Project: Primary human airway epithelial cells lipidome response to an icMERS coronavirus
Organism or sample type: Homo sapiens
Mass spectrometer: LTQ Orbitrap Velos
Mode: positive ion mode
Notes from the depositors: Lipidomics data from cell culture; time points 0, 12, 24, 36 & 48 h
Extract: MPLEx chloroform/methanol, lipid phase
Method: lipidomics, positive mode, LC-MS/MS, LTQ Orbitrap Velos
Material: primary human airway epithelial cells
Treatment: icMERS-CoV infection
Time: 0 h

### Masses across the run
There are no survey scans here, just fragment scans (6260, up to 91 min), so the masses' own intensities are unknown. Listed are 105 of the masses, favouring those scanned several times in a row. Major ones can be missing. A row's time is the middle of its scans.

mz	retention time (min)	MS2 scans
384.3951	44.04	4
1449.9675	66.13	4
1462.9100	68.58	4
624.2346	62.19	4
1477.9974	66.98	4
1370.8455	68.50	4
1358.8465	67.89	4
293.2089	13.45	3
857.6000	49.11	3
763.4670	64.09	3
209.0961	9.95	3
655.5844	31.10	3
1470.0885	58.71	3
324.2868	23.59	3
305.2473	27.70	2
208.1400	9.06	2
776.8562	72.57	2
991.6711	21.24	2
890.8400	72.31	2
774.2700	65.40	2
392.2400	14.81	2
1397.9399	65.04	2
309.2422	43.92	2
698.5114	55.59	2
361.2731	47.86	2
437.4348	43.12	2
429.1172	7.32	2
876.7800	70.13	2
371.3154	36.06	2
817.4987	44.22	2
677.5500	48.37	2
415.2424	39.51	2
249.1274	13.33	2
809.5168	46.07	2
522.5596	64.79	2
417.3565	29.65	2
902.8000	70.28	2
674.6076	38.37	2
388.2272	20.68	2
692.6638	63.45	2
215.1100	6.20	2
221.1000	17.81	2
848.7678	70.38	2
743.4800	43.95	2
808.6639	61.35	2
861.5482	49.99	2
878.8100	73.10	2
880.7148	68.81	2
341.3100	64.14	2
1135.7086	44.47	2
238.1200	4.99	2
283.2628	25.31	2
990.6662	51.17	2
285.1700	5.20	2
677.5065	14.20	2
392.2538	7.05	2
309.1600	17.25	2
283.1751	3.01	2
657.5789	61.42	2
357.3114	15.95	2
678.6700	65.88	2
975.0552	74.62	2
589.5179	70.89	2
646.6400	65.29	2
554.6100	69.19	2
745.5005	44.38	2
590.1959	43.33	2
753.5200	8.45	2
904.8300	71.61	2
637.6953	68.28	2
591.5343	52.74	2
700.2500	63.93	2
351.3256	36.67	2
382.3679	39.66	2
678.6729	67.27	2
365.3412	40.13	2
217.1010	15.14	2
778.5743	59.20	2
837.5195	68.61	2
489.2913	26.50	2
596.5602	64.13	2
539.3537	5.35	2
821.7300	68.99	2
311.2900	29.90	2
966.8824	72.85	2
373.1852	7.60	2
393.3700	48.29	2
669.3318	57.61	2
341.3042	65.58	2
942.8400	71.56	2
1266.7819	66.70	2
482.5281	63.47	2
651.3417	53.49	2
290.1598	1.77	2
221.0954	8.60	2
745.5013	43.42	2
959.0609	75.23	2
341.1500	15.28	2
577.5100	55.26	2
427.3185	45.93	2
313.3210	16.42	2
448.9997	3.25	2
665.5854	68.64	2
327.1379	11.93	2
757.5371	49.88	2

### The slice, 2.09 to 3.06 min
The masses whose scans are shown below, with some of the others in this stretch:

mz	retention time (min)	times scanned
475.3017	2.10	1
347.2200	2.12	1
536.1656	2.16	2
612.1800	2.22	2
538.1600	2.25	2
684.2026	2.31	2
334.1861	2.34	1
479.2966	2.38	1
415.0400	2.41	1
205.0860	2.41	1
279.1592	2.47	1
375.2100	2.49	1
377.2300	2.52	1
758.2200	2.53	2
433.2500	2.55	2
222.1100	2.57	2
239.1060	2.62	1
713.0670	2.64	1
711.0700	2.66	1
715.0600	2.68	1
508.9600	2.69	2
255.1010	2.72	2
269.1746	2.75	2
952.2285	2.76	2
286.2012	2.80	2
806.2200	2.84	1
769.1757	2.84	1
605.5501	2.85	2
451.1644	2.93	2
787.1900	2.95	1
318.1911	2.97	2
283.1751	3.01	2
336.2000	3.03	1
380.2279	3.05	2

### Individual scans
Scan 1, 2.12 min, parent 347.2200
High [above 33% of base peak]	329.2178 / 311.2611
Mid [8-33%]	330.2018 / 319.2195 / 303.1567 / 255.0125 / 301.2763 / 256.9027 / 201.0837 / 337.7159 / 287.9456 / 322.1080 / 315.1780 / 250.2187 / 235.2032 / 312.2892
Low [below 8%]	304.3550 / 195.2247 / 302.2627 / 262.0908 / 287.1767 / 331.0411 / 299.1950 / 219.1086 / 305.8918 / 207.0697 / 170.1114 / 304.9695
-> Tentative composition C21H31O4+. Some main peaks are unassigned, so the spectrum may be mixed.

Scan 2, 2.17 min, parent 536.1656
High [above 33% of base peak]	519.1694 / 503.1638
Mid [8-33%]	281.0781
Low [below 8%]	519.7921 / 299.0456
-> Reads as siloxane background ion. A better scan would help confirm this.

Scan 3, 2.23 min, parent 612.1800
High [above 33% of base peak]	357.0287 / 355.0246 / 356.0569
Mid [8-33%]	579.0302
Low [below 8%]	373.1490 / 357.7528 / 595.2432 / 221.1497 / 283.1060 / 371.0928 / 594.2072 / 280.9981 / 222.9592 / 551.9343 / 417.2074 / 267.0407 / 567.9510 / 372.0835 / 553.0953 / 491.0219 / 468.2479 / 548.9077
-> Reads as siloxane background ion. A better scan would help confirm this.

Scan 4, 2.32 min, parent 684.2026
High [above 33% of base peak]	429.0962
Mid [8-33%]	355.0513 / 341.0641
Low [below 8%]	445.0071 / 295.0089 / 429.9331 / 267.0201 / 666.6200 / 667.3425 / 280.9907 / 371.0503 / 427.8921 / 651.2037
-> Reads as siloxane background ion. A better scan would help confirm this.

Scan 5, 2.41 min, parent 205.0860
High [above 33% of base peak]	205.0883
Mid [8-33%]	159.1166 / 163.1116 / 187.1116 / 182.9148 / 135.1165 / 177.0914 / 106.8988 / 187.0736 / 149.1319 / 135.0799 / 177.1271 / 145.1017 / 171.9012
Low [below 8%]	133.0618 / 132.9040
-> Tentative composition C12H13O3+. This spectrum alone may not be enough to confirm it.

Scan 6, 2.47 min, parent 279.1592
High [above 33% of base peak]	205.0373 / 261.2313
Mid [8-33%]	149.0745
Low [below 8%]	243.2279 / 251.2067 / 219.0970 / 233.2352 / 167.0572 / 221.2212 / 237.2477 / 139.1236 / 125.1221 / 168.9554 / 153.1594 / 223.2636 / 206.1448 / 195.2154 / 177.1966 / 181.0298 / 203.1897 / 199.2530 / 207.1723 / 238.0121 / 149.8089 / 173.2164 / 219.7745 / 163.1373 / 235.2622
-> The ion is C16H23O4+. A better scan would help confirm this. Some main peaks are unassigned, so the spectrum may be mixed.

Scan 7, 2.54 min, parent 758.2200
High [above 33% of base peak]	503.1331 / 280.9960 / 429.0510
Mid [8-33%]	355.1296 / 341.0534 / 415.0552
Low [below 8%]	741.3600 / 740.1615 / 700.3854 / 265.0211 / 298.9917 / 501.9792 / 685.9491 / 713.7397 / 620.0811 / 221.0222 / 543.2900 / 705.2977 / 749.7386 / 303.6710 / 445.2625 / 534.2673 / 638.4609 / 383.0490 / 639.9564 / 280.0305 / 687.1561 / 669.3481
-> Reads as siloxane background ion. A better scan would help confirm this.

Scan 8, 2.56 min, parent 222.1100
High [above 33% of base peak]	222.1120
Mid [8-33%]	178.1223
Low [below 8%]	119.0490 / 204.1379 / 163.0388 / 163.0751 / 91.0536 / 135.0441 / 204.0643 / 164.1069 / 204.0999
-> C12H16NO3+; most likely C12H15NO3 as [M+H]+. No structure assigned.
Peaks: 222.1120 precursor; 178.1223 C11H16NO+ loss of CO2; 163.0751 C10H11O2+ loss of C2H5NO; 163.0388 C9H7O3+ loss of C3H9N; 135.0441 C8H7O2+ loss of C4H9NO; 119.0490 C8H7O+; 91.0536 C7H7+

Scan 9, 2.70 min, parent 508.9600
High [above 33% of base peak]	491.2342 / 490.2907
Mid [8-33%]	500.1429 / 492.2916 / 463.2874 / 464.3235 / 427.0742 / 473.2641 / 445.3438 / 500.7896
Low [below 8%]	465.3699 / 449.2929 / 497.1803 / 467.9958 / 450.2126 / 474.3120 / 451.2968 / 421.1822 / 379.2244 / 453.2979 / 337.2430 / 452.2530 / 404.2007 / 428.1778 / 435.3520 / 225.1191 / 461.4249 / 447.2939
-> Reads as inorganic or metal-containing ion. A better scan would help confirm this.

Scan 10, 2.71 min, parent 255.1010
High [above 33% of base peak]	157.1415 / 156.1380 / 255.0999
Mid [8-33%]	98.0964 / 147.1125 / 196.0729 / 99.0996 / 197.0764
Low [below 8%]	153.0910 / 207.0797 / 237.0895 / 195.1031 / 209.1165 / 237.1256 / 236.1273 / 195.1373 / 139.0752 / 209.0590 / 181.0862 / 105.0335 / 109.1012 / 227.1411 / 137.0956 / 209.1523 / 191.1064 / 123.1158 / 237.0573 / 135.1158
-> Tentative composition C8H19N2O5S+. A better scan would help confirm this.

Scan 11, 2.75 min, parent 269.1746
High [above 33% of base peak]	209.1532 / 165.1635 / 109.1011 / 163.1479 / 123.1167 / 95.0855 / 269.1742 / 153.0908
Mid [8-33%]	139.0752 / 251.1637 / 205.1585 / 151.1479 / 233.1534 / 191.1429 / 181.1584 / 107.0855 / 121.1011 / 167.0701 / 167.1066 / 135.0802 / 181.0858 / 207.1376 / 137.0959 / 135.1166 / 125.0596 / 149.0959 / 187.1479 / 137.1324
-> The ion is C15H25O4+.
Peaks: 269.1742 precursor; 251.1637 C15H23O3+ loss of H2O; 233.1534 C15H21O2+ loss of 2 H2O; 209.1532 C13H21O2+ loss of C2H4O2; 207.1376 C13H19O2+ loss of C2H6O2; 205.1585 C14H21O+ loss of CH2O2 + H2O; 191.1429 C13H19O+ loss of C2H6O3; 187.1479 C14H19+; 181.1584 C12H21O+ loss of C3H4O3; 181.0858 C10H13O3+ loss of C5H12O; 167.1066 C10H15O2+; 167.0701 C9H11O3+; 165.1635 C12H21+; 163.1479 C12H19+; 153.0908 C9H13O2+; 151.1479 C11H19+; 149.0959 C10H13O+; 139.0752 C8H11O2+; 137.1324 C10H17+; 137.0959 C9H13O+; 135.1166 C10H15+; 135.0802 C9H11O+; 125.0596 C7H9O2+; 123.1167 C9H15+; 121.1011 C9H13+; 109.1011 C8H13+; 107.0855 C8H11+; 95.0855 C7H11+

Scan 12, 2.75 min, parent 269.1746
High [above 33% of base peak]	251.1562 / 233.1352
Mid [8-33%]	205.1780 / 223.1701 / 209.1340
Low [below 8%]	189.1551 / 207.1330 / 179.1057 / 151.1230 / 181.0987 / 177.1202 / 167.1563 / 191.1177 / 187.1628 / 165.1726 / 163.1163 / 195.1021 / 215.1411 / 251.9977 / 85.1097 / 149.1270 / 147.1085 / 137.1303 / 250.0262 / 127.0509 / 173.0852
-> The ion is C15H25O4+. A better scan would help confirm this. Some main peaks are unassigned, so the spectrum may be mixed.

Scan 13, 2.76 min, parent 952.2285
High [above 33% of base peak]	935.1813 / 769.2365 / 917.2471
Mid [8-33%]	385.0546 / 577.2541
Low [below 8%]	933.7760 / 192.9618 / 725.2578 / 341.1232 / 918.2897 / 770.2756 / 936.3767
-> Tentative composition C48H42NO20+. A better scan would help confirm this.

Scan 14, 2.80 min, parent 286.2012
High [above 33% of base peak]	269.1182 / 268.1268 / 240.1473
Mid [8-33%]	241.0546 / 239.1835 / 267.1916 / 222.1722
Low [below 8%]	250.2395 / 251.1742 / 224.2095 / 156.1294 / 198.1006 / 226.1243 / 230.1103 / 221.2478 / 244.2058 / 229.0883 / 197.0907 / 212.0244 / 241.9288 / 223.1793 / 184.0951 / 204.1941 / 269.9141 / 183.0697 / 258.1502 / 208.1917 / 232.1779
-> Tentative composition C15H28NO4+. This ion alone may not settle the call. Some main peaks are unassigned, so the spectrum may be mixed.

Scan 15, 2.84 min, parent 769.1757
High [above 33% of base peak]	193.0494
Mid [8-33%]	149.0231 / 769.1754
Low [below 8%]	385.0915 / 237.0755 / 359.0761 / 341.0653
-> Tentative composition C40H33O16+.
Peaks: 769.1754 precursor; 385.0915 C20H17O8+; 193.0494 C10H9O4+; 149.0231 C8H5O3+
Ranked candidates for C40H32O16 [M+H]+: O=C1OCCOC(=O)c2ccc(cc2)C(=O)OCCOC(=O)c2ccc(cc2)C(=O)OCCOC(=O)c2ccc(cc2)C(=O)OCCOC(=O)c2ccc1cc2 33%; none of these 67%

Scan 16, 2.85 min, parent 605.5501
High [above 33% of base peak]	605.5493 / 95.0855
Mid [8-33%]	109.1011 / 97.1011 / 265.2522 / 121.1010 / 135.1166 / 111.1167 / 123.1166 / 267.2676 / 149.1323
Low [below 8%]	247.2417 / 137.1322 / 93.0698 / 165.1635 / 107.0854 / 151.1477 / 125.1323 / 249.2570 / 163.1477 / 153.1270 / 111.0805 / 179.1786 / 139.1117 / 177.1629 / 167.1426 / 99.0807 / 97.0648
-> C39H73O4+; most likely C39H74O5 as [M+H-H2O]+. No structure assigned. Class: Glycerolipids.
Peaks: 605.5493 precursor; 267.2676 C18H35O+; 265.2522 C18H33O+; 249.2570 C18H33+; 247.2417 C18H31+; 165.1635 C12H21+; 163.1477 C12H19+; 153.1270 C10H17O+; 151.1477 C11H19+; 149.1323 C11H17+; 137.1322 C10H17+; 135.1166 C10H15+; 125.1323 C9H17+; 123.1166 C9H15+; 121.1010 C9H13+; 111.1167 C8H15+; 109.1011 C8H13+; 107.0854 C8H11+; 97.1011 C7H13+; 95.0855 C7H11+; 93.0698 C7H9+

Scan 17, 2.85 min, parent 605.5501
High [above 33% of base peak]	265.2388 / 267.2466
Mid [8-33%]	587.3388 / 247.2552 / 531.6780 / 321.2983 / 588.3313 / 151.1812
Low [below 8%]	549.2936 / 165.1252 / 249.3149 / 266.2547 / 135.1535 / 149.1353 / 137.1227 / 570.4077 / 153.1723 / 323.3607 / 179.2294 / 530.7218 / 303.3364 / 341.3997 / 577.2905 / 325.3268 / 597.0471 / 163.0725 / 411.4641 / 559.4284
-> Tentative composition C39H73O4+. Some main peaks are unassigned, so the spectrum may be mixed.

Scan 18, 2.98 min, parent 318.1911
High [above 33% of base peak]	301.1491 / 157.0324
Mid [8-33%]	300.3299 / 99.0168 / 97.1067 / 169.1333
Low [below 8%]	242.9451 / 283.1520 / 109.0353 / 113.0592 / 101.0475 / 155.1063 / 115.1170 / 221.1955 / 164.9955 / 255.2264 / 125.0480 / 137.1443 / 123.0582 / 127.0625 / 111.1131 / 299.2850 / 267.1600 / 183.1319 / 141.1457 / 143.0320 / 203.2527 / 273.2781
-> The ion is C15H28NO6+. A better scan would help confirm this.

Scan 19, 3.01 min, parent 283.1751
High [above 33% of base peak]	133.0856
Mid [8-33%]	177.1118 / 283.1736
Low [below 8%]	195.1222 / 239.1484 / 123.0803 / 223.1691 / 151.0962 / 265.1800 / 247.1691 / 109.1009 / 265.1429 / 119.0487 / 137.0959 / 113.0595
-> Hexaethylene glycol, OCCOCCOCCOCCOCCOCCO; C12H26O7, [M+H]+. No standard was run. Class: Organooxygen compounds.
Peaks: 283.1736 precursor; 239.1484 C10H23O6+ loss of C2H4O; 195.1222 C8H19O5+ (piece *OCCOCCOCCOCCO); 177.1118 C8H17O4+ (piece *CCOCCOCCOCCO); 133.0856 C6H13O3+ (piece *CCOCCOCCO)
Ranked candidates for C12H26O7 [M+H]+: Hexaethylene glycol, OCCOCCOCCOCCOCCOCCO 96%; none of these 4%

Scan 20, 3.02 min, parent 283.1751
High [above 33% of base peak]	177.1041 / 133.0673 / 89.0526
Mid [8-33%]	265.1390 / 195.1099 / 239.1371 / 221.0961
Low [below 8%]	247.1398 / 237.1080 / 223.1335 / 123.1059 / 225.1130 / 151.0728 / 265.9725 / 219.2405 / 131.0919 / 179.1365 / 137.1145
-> The ion is C12H27O7+. A better scan would help confirm this. Some main peaks are unassigned, so the spectrum may be mixed.

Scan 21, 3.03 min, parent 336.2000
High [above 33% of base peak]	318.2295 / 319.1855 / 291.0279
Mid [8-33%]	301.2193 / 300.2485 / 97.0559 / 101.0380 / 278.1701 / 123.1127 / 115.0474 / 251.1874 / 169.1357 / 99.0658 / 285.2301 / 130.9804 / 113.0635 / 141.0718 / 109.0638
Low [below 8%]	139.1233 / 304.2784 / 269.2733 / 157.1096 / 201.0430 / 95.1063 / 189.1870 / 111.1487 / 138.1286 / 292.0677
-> Fragments with one fitting formula: 139.1233 C8H15N2+, 101.0380 C8H5+, 99.0658 C3H7N4+.

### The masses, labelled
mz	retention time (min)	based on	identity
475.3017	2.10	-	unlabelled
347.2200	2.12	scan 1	tentatively C21H31O4+ (the spectrum may be mixed)
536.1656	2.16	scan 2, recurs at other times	probably a siloxane background ion (perhaps background, or a peak's tail)
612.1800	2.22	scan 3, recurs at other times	probably a siloxane background ion (perhaps background, or a peak's tail)
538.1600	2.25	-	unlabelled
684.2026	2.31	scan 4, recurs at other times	probably a siloxane background ion (perhaps background, or a peak's tail)
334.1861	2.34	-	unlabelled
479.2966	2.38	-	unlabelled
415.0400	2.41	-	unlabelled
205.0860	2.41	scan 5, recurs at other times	tentatively C12H13O3+ (perhaps background, or a peak's tail)
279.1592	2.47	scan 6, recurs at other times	probably C16H23O4+ (the spectrum may be mixed) (perhaps background, or a peak's tail)
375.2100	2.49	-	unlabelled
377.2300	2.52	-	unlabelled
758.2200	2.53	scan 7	probably a siloxane background ion
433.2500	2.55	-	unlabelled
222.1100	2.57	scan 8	probably C12H15NO3 [M+H]+
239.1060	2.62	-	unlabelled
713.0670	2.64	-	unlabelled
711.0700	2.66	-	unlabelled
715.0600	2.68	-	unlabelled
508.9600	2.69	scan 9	probably an inorganic or metal-containing ion
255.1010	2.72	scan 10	tentatively C8H19N2O5S+
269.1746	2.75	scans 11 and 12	C15H25O4+
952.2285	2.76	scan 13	tentatively C48H42NO20+
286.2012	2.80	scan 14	tentatively C15H28NO4+ (the spectrum may be mixed)
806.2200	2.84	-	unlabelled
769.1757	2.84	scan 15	tentatively C40H33O16+
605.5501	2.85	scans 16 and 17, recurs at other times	probably C39H74O5 [M+H-H2O]+ (perhaps background, or a peak's tail)
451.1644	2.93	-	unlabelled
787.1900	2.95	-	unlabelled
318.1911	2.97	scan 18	probably C15H28NO6+
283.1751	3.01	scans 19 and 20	Hexaethylene glycol, C12H26O7 [M+H]+, usually a lab contaminant
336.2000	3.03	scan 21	unlabelled
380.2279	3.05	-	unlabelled